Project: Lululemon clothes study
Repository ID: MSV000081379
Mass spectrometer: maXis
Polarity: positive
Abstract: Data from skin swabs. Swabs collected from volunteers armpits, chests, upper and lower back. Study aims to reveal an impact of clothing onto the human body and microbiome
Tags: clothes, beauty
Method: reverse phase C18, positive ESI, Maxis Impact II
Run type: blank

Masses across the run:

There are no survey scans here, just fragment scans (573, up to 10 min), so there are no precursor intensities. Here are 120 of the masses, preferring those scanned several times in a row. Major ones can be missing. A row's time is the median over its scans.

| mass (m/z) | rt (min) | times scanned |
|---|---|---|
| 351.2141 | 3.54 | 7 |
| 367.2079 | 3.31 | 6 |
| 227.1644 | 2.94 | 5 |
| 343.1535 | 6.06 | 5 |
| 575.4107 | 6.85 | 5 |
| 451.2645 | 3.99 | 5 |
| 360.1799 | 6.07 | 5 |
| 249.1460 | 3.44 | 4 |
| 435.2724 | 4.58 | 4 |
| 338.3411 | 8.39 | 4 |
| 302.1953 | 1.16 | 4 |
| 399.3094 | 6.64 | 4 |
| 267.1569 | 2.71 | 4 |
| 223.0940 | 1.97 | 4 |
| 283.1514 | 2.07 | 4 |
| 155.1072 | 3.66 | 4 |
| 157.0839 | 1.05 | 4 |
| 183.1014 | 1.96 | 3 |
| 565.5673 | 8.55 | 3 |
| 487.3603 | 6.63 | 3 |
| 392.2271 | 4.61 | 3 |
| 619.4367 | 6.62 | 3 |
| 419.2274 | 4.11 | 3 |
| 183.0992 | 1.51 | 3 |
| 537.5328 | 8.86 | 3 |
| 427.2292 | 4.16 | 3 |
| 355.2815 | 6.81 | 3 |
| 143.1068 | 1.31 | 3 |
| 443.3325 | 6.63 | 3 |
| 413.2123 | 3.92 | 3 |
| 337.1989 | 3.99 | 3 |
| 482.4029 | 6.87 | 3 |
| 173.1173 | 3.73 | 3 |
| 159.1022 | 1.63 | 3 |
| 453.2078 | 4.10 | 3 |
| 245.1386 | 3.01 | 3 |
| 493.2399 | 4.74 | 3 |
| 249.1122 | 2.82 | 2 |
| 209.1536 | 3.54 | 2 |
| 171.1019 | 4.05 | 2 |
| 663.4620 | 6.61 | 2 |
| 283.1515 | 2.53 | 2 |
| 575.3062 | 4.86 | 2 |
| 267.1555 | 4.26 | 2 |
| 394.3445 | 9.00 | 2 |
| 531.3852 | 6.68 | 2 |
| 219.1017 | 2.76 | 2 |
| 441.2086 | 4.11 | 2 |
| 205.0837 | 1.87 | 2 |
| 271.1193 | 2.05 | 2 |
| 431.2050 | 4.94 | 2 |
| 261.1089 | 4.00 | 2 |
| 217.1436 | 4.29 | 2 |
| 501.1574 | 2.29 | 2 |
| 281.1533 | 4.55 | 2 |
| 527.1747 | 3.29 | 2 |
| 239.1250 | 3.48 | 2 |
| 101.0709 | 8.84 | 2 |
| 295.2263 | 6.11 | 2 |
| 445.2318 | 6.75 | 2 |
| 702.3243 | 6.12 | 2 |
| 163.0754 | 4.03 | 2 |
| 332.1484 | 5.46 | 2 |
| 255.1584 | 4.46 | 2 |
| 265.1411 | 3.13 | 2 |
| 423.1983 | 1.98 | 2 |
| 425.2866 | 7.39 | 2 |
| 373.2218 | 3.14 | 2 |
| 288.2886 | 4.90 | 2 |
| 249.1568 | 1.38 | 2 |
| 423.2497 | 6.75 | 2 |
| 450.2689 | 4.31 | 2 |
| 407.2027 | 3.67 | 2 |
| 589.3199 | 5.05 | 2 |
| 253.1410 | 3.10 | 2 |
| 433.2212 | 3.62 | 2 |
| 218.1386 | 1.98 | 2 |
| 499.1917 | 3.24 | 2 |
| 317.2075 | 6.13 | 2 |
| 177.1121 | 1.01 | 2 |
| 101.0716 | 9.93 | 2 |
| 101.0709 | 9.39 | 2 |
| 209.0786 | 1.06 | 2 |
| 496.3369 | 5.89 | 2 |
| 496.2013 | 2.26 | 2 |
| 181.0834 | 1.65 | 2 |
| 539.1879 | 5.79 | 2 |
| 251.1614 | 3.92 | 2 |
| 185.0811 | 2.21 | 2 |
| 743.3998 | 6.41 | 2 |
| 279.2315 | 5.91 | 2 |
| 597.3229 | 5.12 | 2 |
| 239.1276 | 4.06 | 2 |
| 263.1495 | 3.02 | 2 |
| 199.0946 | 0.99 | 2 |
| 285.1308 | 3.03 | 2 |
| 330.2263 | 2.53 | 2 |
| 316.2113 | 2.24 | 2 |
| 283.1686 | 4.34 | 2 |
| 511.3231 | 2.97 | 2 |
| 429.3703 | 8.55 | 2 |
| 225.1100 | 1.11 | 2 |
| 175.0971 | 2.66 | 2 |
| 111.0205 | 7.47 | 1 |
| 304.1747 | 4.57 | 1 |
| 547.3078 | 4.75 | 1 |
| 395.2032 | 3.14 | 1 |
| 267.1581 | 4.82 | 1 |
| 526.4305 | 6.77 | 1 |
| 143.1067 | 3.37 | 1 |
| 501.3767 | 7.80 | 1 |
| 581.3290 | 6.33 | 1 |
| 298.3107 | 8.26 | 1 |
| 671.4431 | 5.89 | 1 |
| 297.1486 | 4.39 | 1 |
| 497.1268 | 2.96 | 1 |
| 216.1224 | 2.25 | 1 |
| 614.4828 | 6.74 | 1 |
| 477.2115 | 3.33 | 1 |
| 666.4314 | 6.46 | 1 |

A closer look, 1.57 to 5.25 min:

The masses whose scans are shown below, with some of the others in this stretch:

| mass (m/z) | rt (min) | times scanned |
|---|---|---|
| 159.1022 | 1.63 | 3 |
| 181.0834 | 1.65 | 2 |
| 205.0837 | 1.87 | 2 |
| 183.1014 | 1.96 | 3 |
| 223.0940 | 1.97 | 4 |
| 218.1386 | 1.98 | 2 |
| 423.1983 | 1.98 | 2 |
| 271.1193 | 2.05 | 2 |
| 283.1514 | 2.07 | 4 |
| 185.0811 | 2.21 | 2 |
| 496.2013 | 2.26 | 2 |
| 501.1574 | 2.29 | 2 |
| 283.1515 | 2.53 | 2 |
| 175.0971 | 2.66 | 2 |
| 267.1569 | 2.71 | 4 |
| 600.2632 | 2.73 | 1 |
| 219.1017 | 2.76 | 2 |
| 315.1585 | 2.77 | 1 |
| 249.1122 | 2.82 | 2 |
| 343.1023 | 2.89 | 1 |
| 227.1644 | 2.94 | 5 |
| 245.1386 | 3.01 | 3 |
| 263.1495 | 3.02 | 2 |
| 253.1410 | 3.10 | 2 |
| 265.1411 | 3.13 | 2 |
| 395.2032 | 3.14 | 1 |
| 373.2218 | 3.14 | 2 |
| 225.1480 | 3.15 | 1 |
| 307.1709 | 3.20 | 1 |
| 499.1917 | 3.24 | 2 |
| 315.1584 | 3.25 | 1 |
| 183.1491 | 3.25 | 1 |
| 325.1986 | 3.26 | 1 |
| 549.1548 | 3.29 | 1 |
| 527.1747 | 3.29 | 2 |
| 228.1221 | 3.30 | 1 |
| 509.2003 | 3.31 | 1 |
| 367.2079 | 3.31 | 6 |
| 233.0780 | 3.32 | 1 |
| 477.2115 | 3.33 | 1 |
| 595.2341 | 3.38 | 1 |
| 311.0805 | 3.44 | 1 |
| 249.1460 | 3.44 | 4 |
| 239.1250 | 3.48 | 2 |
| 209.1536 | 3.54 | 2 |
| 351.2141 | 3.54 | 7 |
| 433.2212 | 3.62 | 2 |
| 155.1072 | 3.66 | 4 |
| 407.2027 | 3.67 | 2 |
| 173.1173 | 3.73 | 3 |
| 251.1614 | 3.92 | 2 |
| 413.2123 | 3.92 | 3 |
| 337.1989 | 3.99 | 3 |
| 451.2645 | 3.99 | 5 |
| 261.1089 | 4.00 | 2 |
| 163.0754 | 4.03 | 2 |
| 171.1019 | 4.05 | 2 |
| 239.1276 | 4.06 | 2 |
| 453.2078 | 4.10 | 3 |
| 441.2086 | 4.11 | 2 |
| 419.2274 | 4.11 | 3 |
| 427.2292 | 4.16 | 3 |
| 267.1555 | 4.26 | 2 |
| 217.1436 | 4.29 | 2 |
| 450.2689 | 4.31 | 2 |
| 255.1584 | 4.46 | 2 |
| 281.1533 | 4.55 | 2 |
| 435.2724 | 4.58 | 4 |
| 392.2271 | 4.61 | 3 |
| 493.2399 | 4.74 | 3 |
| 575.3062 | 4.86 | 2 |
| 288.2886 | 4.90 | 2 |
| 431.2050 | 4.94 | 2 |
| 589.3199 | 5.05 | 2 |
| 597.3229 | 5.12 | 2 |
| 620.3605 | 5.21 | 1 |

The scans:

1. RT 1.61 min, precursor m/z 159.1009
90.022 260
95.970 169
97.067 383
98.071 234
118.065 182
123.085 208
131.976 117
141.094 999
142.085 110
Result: Tentative composition C8H15O3+. A better scan would help confirm this.

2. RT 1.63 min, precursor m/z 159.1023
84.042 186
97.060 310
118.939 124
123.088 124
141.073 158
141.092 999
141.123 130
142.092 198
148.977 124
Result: Ion formula C8H15O3+; adduct and structure open. A better scan would help confirm this. Some main peaks are unassigned, so the spectrum may be mixed.

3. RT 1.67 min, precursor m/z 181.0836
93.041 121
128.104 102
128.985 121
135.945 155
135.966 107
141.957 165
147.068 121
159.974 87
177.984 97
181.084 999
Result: Tentative composition C8H14NaO3+. This ion alone may not settle the call.

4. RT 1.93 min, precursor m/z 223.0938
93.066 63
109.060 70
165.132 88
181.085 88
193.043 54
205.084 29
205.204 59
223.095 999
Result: Tentative composition C10H16NaO4+. This ion alone may not settle the call.

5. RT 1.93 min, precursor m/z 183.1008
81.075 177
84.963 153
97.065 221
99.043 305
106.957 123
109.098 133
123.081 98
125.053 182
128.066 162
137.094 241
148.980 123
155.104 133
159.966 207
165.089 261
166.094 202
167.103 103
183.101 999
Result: C10H15O3+; most likely C10H14O3 as [M+H]+. No structure assigned.

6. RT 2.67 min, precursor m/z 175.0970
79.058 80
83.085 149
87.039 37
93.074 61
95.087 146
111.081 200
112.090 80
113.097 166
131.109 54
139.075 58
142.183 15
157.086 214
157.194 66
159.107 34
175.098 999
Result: C8H15O4+; most likely C8H14O4 as [M+H]+. No structure assigned.
Chance of each structure for C8H14O4 [M+H]+: CC1(C(=O)O)CC(O)C(CO)C1, p=0.05; Suberic acid, O=C(O)CCCCCCC(=O)O, p=0.05; none of these, p=0.90
Annotated peaks: 175.098: C8H15O4+ (precursor); 157.086: C8H13O3+; 139.075: C8H11O2+; 131.109: C7H15O2+; 113.097: C7H13O+; 111.081: C7H11O+; 95.087: C7H11+; 83.085: C6H11+

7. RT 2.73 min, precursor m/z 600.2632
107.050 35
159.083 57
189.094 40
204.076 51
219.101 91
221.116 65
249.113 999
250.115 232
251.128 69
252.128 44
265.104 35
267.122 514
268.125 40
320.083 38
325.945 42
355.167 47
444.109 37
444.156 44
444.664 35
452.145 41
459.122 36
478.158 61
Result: [M+NH4]+ of C28H38O13. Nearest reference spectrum Lyoniresinol 9'-glucoside, C1(OCC2C(CO)Cc3cc(OC)c(O)c(OC)c3C2c2cc(OC)c(O)c(OC)c2)OC(CO)C(O)C(O)C1O; the fit is partial, so an isomer is as likely. The isomer COc1cc(C2c3cc(OC)c(OC4OC(CO)C(O)C(O)C4O)c(OC)c3CC(CO)C2CO)cc(OC)c1O fits about as well.
Annotated peaks: 267.122: C14H19O5+; 251.128: C14H19O4+; 249.113: C14H17O4+; 221.116: C13H17O3+; 219.101: C13H15O3+

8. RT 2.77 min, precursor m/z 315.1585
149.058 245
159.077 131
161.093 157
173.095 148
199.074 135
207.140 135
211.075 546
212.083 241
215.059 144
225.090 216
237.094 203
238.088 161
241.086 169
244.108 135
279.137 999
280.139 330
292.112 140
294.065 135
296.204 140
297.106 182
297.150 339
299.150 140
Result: Ion formula C19H23O4+; adduct and structure open.
Annotated peaks: 297.150: C19H21O3+; 279.137: C19H19O2+; 241.086: C15H13O3+; 225.090: C15H13O2+; 211.075: C14H11O2+; 207.140: C13H19O2+; 199.074: C13H11O2+; 173.095: C12H13O+; 149.058: C9H9O2+

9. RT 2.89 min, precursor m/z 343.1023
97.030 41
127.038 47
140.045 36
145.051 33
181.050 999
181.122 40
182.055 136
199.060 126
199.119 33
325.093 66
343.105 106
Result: Ion formula C15H19O9+; adduct and structure open.
Annotated peaks: 343.105: C15H19O9+ (precursor); 325.093: C15H17O8+; 199.060: C9H11O5+; 181.050: C9H9O4+; 127.038: C6H7O3+; 97.030: C5H5O2+

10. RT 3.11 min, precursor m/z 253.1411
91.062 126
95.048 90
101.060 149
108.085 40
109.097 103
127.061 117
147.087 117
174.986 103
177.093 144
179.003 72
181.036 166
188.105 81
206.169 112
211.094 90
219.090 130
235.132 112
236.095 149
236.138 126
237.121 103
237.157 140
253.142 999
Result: Tentative composition C12H22NaO4+. A better scan would help confirm this.

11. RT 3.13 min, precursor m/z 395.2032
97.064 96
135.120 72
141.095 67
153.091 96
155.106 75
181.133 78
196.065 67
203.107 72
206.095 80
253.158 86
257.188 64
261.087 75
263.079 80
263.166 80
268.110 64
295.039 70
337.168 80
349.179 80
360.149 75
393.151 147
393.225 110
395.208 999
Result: Tentative composition C19H32NaO7+. This ion alone may not settle the call.

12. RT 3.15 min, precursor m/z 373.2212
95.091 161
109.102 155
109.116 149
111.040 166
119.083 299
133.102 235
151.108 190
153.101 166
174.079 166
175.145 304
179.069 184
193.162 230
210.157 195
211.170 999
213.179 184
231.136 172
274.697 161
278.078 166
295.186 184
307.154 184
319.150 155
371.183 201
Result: Ion formula C19H33O7+; adduct and structure open. A better scan would help confirm this. Some main peaks are unassigned, so the spectrum may be mixed.

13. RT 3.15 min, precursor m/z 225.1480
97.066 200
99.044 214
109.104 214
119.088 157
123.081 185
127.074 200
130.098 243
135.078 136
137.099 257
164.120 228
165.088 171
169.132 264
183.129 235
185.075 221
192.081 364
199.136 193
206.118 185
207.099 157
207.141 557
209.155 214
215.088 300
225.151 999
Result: Ion formula C13H21O3+; adduct and structure open. A better scan would help confirm this.

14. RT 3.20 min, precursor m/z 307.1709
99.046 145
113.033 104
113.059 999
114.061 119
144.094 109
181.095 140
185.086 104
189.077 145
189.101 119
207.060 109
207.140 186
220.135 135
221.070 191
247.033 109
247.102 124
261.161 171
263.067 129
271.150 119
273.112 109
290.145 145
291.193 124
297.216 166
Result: Mass differences fit NH3 to 290.145, 2 H2O to 271.150. Formula candidates: C13H27N2O4S+ 0.09. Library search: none.

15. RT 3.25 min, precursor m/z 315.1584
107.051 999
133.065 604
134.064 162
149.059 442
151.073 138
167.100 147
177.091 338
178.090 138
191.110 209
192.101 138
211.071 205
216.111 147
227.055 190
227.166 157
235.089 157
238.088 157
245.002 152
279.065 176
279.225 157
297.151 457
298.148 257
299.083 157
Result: C19H23O4+; most likely C19H22O4 as [M+H]+. No structure assigned. Some main peaks are unassigned, so the spectrum may be mixed.

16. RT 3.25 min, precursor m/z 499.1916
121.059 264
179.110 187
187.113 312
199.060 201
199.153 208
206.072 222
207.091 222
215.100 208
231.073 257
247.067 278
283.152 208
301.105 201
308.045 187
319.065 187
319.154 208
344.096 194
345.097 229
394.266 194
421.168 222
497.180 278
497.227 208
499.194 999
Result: Tentative composition C25H32NaO9+. This ion alone may not settle the call.

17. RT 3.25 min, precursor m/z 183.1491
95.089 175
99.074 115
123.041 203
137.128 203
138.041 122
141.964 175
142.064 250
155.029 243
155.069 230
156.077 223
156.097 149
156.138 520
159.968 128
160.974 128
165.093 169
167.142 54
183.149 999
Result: Ion formula C10H19N2O+; adduct and structure open. A better scan would help confirm this. Some main peaks are unassigned, so the spectrum may be mixed.

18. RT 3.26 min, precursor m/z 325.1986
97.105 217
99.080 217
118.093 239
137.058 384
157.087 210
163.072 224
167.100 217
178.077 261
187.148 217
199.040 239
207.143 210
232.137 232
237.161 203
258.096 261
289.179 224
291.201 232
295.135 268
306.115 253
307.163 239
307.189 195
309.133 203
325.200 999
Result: Tentative composition C18H29O5+. The call may need more than this one scan. Some main peaks are unassigned, so the spectrum may be mixed.

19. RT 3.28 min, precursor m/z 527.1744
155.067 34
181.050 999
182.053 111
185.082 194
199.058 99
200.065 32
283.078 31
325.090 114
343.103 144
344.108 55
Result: [M+H]+ of C24H30O13; a weak lead is COc1cc(C(=O)OCC2OC(Oc3cc(OC)c(OC)c(OC)c3)C(O)C(O)C2O)cc(OC)c1O or something close to it. Likely class: Tannins.
Chance of each structure for C24H30O13 [M+H]+: COc1cc(C(=O)OCC2OC(Oc3cc(OC)c(OC)c(OC)c3)C(O)C(O)C2O)cc(OC)c1O, p=0.12; COc1cc(OC)c(OC2OC(COC(=O)c3cc(OC)c(O)c(OC)c3)C(O)C(O)C2O)c(OC)c1 (in silico), p=0.04; none of these, p=0.84
Annotated peaks: 343.103: C15H19O9+; 325.090: C15H17O8+; 185.082: C9H13O4+; 181.050: C9H9O4+

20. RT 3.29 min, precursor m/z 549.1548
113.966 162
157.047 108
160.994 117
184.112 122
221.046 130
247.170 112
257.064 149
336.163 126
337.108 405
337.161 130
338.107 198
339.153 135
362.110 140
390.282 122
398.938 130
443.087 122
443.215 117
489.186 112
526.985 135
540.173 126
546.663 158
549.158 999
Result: Appears at about the same time as scan 19, and the two masses fit one molecule, C24H30O13, as [M+H]+ there and [M+Na]+ here. That would make the ion C24H30NaO13+.
Annotated peaks: 549.158: C24H30NaO13+ (precursor); 443.087: C18H19O13+; 339.153: C19H24NaO4+; 247.170: C16H23O2+; 221.046: C11H9O5+; 157.047: C5H10NaO4+

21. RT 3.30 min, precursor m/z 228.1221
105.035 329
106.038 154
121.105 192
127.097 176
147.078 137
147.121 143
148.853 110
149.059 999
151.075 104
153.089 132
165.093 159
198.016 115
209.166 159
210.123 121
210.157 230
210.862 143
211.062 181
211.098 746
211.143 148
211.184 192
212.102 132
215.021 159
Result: Tentative composition C11H18NO4+.

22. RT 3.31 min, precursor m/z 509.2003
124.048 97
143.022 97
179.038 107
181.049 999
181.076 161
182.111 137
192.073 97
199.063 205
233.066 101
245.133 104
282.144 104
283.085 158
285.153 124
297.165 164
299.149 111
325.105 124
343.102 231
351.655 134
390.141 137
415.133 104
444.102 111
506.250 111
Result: Tentative composition C25H33O11+. A better scan would help confirm this.
Annotated peaks: 343.102: C15H19O9+; 299.149: C15H23O6+; 297.165: C23H21+; 285.153: C11H25O8+; 245.133: C19H17+; 233.066: C9H13O7+; 181.049: C9H9O4+

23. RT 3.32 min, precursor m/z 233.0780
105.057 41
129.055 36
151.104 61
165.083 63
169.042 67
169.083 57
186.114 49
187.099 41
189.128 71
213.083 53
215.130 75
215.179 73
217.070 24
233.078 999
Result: Tentative composition C11H14NaO4+. This ion alone may not settle the call.

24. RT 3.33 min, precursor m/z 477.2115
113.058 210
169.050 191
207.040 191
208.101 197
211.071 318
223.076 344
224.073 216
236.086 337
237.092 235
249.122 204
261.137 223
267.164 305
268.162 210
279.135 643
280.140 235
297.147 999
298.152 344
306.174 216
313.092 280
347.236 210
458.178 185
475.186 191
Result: Tentative composition C25H33O9+. A better scan would help confirm this. Some main peaks are unassigned, so the spectrum may be mixed.

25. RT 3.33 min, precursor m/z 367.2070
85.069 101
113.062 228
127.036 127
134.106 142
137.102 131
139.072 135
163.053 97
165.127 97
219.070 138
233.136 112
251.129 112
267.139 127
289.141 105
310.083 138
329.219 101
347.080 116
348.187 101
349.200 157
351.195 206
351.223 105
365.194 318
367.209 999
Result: Tentative composition C18H32NaO6+. This ion alone may not settle the call.

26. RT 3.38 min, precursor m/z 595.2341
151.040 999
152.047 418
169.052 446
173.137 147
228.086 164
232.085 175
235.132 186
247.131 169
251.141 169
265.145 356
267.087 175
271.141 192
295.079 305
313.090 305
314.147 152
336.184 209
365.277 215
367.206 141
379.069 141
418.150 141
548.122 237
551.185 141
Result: Tentative composition C29H39O13+. A better scan would help confirm this.
Chance of each structure for C29H38O13 [M+H]+: COc1cc(C(=O)OCC2OC(OC3CC4(C)COC(C)(C3)C4(O)C=CC(C)=CC(=O)O)C(O)C(O)C2O)ccc1O, p=0.23; none of these, p=0.77
Annotated peaks: 379.069: C17H15O10+; 367.206: C27H27O+; 313.090: C14H17O8+; 295.079: C14H15O7+; 271.141: C10H23O8+; 267.087: C13H15O6+; 265.145: C15H21O4+; 251.141: C18H19O+; 247.131: C15H19O3+; 235.132: C14H19O3+; 151.040: C8H7O3+

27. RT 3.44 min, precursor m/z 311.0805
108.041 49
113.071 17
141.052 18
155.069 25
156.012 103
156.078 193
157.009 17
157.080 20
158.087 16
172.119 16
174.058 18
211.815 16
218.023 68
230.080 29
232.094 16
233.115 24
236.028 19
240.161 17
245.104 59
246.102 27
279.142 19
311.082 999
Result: [M+H]+ of C12H14N4O4S, probably Sulfadimethoxine, COc1cc(NS(=O)(=O)c2ccc(N)cc2)nc(OC)n1.
Chance of each structure for C12H14N4O4S [M+H]+: Sulfadimethoxine, COc1cc(NS(=O)(=O)c2ccc(N)cc2)nc(OC)n1, p=0.74; sulphamoprine, COc1cc(OC)nc(NS(=O)(=O)c2ccc(N)cc2)n1, p=0.14; Sulfadoxine, COc1ncnc(NS(=O)(=O)c2ccc(N)cc2)c1OC, p=0.07; none of these, p=0.05
Annotated peaks: 311.082: C12H15N4O4S+ (precursor); 245.104: C12H13N4O2+; 218.023: C6H8N3O4S+ (*S(=O)(=O)Nc1cc(OC)nc(OC)n1); 174.058: C7H12NO2S+; 156.078: C6H10N3O2+ (*Nc1cc(OC)nc(OC)n1); 156.012: C6H6NO2S+ (*S(=O)(=O)c1ccc(N)cc1); 113.071: C5H9N2O+

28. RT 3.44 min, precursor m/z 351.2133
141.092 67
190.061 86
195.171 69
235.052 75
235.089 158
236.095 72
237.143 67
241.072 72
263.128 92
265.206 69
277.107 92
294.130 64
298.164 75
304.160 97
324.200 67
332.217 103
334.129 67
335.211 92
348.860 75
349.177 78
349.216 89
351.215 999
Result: Tentative composition C20H31O5+. A better scan would help confirm this.

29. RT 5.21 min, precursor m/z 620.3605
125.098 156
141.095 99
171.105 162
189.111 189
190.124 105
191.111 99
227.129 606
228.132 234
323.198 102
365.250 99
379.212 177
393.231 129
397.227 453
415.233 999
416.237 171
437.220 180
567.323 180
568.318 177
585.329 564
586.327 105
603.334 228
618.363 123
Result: Ion formula C30H54NO12+; adduct and structure open.
Annotated peaks: 603.334: C30H51O12+; 586.327: C29H48NO11+; 585.329: C30H49O11+; 568.318: C29H46NO10+; 415.233: C21H35O8+; 365.250: C18H37O7+; 323.198: C22H27O2+; 227.129: C12H19O4+; 190.124: C12H16NO+; 189.111: C9H17O4+; 125.098: C8H13O+

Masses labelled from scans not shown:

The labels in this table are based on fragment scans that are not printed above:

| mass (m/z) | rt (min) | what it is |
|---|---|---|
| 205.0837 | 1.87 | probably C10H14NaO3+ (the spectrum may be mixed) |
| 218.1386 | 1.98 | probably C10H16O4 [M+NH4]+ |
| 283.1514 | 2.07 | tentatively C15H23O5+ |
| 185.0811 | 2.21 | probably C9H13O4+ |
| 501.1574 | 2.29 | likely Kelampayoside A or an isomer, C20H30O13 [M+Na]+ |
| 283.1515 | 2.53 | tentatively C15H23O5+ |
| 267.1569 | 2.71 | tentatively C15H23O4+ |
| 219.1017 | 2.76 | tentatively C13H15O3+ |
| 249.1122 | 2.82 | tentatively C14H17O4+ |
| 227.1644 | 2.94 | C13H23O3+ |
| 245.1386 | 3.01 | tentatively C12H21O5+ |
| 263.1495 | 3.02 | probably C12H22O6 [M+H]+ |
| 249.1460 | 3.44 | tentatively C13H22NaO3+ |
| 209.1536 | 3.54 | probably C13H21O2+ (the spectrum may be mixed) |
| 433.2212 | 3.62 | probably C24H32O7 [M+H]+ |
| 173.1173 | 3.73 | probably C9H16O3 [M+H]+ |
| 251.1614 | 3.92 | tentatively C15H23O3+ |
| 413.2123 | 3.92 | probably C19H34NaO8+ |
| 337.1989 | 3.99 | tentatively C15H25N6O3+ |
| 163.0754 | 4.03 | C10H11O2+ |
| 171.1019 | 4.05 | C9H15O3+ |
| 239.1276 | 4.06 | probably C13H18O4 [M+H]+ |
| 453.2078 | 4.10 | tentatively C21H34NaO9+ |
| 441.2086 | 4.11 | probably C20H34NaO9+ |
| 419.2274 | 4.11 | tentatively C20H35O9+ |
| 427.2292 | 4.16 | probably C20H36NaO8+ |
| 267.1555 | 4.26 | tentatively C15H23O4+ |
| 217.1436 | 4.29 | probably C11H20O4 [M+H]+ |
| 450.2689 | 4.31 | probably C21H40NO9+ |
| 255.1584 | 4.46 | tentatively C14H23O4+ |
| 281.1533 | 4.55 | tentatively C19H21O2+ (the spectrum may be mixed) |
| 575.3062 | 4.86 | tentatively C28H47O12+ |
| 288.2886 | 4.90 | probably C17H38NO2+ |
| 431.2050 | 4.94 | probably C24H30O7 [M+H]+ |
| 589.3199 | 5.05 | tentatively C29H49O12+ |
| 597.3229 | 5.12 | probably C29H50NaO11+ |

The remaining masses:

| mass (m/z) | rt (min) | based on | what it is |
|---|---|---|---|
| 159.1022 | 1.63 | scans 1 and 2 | tentatively C8H15O3+ |
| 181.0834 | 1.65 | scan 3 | tentatively C8H14NaO3+ |
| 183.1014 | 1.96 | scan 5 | probably C10H14O3 [M+H]+ |
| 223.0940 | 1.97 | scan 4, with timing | probably [M+Na]+ of the molecule that gives 218.1386 (C10H16O4) |
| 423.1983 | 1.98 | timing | probably [2M+Na]+ of the molecule that gives 218.1386 (C10H16O4) |
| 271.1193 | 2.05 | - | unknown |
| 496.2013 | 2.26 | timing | probably [M+NH4]+ of the molecule that gives 501.1574 (likely Kelampayoside A or an isomer) |
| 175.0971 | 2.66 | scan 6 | probably C8H14O4 [M+H]+ |
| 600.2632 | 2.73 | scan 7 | tentatively Lyoniresinol 9'-glucoside or an isomer, C28H38O13 [M+NH4]+ |
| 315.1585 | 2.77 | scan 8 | C19H23O4+ |
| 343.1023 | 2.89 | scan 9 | C15H19O9+ |
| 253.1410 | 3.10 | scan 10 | tentatively C12H22NaO4+ |
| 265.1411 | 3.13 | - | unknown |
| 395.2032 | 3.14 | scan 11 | tentatively C19H32NaO7+ |
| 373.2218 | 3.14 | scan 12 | probably C19H33O7+ (the spectrum may be mixed) |
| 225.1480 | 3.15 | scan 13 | probably C13H21O3+ |
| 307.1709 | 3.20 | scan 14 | unknown |
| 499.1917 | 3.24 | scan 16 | tentatively C25H32NaO9+ |
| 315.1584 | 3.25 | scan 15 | probably C19H22O4 [M+H]+ (the spectrum may be mixed) |
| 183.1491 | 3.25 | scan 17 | probably C10H19N2O+ (the spectrum may be mixed) |
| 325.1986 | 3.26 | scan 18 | tentatively C18H29O5+ (the spectrum may be mixed) |
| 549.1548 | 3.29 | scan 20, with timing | probably [M+Na]+ of the molecule that gives 527.1747 (C24H30O13) |
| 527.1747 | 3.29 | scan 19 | tentatively COc1cc(C(=O)OCC2OC(Oc3cc(OC)c(OC)c(OC)c3)C(O)C(O)C2O)cc(OC)c1O or an isomer, C24H30O13 [M+H]+ |
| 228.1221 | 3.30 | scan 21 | tentatively C11H18NO4+ |
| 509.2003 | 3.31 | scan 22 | tentatively C25H33O11+ |
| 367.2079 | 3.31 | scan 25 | tentatively C18H32NaO6+ |
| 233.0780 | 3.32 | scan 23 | tentatively C11H14NaO4+ |
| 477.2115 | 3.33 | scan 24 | tentatively C25H33O9+ (the spectrum may be mixed) |
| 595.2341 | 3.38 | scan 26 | tentatively C29H39O13+ |
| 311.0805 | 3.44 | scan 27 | likely Sulfadimethoxine, C12H14N4O4S [M+H]+, often an added standard |
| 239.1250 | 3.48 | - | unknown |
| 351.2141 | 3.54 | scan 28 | tentatively C20H31O5+ |
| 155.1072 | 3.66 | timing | probably [M+H-H2O]+ of the molecule that gives 173.1173 (C9H16O3) |
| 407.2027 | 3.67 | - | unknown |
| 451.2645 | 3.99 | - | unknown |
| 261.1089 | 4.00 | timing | probably [M+Na]+ of the molecule that gives 239.1276 (C13H18O4) |
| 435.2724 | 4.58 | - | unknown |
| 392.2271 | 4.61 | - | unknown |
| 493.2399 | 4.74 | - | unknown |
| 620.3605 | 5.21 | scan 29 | C30H54NO12+ |

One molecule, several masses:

- At 1.98 min, 3 masses probably come from one molecule, C10H16O4: 218.1386 [M+NH4]+, 223.0940 [M+Na]+ and 423.1983 [2M+Na]+.
- At 2.29 min, 2 masses probably come from one molecule, likely Kelampayoside A or an isomer (C20H30O13): 501.1574 [M+Na]+ and 496.2013 [M+NH4]+.
- At 3.29 min, 2 masses probably come from one molecule, tentatively COc1cc(C(=O)OCC2OC(Oc3cc(OC)c(OC)c(OC)c3)C(O)C(O)C2O)cc(OC)c1O or an isomer (C24H30O13): 527.1747 [M+H]+ and 549.1548 [M+Na]+.
- At 3.73 min, 2 masses probably come from one molecule, C9H16O3: 173.1173 [M+H]+ and 155.1072 [M+H-H2O]+.
- At 4.06 min, 2 masses probably come from one molecule, C13H18O4: 239.1276 [M+H]+ and 261.1089 [M+Na]+.